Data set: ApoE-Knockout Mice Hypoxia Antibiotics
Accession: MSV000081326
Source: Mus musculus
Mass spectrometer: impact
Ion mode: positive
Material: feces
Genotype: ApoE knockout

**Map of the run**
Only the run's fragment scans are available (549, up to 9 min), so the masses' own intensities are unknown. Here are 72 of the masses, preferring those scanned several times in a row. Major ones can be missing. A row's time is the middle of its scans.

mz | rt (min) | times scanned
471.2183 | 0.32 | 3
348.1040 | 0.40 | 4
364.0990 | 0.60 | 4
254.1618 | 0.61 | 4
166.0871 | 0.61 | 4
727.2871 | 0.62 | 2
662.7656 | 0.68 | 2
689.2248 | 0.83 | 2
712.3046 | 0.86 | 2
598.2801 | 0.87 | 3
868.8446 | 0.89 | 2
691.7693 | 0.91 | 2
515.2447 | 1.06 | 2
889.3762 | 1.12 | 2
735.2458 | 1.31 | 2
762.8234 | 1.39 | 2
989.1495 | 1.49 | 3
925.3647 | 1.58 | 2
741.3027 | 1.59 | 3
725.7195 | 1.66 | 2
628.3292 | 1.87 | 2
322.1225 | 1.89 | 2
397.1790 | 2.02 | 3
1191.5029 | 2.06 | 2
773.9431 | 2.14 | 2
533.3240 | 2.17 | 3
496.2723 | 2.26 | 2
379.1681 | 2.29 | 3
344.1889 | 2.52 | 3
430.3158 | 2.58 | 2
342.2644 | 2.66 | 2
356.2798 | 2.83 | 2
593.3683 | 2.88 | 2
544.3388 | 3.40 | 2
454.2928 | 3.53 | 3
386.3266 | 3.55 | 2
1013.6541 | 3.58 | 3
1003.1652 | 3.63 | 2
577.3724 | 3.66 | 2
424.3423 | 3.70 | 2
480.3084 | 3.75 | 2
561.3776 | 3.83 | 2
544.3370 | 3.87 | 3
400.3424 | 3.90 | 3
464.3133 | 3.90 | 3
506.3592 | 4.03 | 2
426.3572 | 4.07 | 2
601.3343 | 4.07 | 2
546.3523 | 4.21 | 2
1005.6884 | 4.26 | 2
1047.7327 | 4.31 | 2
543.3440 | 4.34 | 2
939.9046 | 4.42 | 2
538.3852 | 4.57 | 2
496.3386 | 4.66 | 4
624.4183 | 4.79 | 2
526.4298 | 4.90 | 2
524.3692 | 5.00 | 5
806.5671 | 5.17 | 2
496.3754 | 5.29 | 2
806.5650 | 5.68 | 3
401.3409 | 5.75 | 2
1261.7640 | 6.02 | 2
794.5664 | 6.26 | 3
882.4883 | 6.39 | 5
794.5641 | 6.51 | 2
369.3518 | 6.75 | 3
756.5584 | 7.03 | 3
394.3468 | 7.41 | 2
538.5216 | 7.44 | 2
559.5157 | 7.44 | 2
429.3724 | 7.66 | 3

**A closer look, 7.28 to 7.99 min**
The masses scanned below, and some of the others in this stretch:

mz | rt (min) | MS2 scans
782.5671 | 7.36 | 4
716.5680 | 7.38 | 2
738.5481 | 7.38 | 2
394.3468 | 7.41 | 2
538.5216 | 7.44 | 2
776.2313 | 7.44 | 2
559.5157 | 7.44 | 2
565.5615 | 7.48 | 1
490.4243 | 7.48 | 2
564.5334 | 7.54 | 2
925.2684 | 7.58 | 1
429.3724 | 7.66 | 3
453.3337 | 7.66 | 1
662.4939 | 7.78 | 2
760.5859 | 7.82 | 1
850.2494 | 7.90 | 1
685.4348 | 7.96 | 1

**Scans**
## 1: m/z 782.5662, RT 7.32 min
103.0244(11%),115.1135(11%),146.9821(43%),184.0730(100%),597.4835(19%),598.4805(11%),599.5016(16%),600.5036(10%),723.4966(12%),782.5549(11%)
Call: Tentative composition C42H82NNaO8P+. Confidence 0.89. Likely class: Glycerophospholipids.
Peak formulas, by exact mass:
  146.9821 C2H5NaO4P+
  723.4966 C39H73NaO8P+ (C3H9N lost)

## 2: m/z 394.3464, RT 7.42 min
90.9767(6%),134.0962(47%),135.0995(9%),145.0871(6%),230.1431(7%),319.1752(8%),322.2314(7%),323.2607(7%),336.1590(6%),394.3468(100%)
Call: The ion is C28H44N+. A better scan would help confirm this.

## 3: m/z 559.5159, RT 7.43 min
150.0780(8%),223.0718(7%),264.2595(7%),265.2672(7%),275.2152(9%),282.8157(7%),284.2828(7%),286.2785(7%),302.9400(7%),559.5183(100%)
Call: Tentative composition C34H68N2NaO2+. This ion alone may not settle the call.

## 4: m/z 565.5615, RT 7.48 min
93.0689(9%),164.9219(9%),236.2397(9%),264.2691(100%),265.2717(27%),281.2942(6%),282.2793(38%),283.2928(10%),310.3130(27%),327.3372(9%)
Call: Tentative composition C36H73N2O2+. Confidence 0.70.
Possible structures for C36H72N2O2 [M+H]+ (probability):
  CCCCCCCCCCCCCC=CC(O)C(CN)NC(=O)CCCCCCCCCCCCCCCCC 28%
  N-[2-(hexadecanoylamino)ethyl]octadecanamide, CCCCCCCCCCCCCCCCCC(=O)NCCNC(=O)CCCCCCCCCCCCCCC 9%
  something else 63%
Peak formulas, by exact mass:
  93.0689 C7H9+
  264.2691 C18H34N+
  281.2942 C18H37N2+
  282.2793 C18H36NO+
  327.3372 C20H43N2O+

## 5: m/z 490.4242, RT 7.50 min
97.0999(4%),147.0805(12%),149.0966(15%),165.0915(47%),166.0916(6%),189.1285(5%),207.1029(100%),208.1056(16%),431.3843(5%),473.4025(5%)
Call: [M+NH4]+ of C31H52O3: alpha-TOCHOPHERYL ACETATE, CC(=O)Oc1c(C)c(C)c2c(c1C)CCC(C)(CCCC(C)CCCC(C)CCCC(C)C)O2, or an isomer much like it. Confidence 0.93. Likely class: Prenol lipids. A better scan would help confirm this.
Possible structures for C31H52O3 [M+NH4]+ (probability):
  alpha-TOCHOPHERYL ACETATE, CC(=O)Oc1c(C)c(C)c2c(c1C)CCC(C)(CCCC(C)CCCC(C)CCCC(C)C)O2 25%
  CC(=O)Oc1c(C)c(C)c2c(c1C)CCC(C)(CCCCC(C)CCCC(C)CCC(C)C)O2 10%
  CCCCCCCCCCCCCCCCC1(C)CCc2c(C)c(OC(C)=O)c(C)c(C)c2O1 10%
  CCC(CCCC(C)CCCC(C)C)CCC1(C)CCc2c(C)c(OC(C)=O)c(C)c(C)c2O1 6%
  CCC(C)CCCC(C)CCCC(C)CCC1(C)CCc2c(C)c(OC(C)=O)c(C)c(C)c2O1 5%
  something else 44%
Peak formulas, by exact mass:
  147.0805 C10H11O+
  149.0966 C10H13O+
  165.0915 C10H13O2+
  189.1285 C13H17O+
  207.1029 C12H15O3+

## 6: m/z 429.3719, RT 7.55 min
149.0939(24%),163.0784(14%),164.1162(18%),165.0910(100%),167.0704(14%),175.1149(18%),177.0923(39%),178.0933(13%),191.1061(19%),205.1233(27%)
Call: The ion is C29H49O2+.

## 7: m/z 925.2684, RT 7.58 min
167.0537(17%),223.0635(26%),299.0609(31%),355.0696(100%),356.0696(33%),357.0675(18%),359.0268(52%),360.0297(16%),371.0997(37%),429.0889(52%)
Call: Reads as siloxane background ion. Confidence 0.95.

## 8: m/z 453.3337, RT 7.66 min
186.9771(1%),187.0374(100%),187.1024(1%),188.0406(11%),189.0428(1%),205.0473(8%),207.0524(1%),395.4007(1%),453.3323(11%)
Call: Tentative composition C28H46NaO3+. Confidence 0.58.
Possible structures for C28H46O3 [M+Na]+ (probability):
  Cc1c(O)cc2c(c1C=O)OC(C)(CCCC(C)CCCC(C)CCCC(C)C)CC2 11%
  Cc1cc(O)c(C=O)c2c1OC(C)(CCCC(C)CCCC(C)CCCC(C)C)CC2 10%
  CC(=O)c1c(O)ccc2c1OC(C)(CCCC(C)CCCC(C)CCCC(C)C)CC2 6%
  CC(=O)c1cc2c(cc1O)OC(C)(CCCC(C)CCCC(C)CCCC(C)C)CC2 4%
  something else 69%
Peak formulas, by exact mass:
  187.0374 C9H8NaO3+
  453.3323 C28H46NaO3+ (precursor)

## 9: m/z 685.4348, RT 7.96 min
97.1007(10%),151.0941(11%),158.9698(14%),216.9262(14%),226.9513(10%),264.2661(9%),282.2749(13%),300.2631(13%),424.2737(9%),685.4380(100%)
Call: Tentative composition C42H63NaO4P+. This ion alone may not settle the call.

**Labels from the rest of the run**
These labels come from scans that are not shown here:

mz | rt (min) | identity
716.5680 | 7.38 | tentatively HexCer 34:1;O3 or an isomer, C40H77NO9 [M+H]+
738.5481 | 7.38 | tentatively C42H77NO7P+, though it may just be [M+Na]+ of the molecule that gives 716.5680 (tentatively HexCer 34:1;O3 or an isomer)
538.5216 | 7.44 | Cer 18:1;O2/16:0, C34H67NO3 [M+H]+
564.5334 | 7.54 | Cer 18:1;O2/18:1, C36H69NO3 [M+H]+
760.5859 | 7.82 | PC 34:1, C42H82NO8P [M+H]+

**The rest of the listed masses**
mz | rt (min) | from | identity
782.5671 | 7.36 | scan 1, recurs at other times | tentatively C42H82NNaO8P+ (perhaps background, or a peak's tail)
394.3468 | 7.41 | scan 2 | probably C28H44N+
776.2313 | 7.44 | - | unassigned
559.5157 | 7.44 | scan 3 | tentatively C34H68N2NaO2+
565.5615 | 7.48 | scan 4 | tentatively C36H73N2O2+
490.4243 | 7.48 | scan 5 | likely alpha-TOCHOPHERYL ACETATE or an isomer, C31H52O3 [M+NH4]+
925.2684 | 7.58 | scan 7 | probably a siloxane background ion
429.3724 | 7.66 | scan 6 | probably C29H49O2+
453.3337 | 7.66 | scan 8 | tentatively C28H46NaO3+
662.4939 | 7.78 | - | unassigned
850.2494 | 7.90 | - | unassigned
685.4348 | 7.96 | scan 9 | tentatively C42H63NaO4P+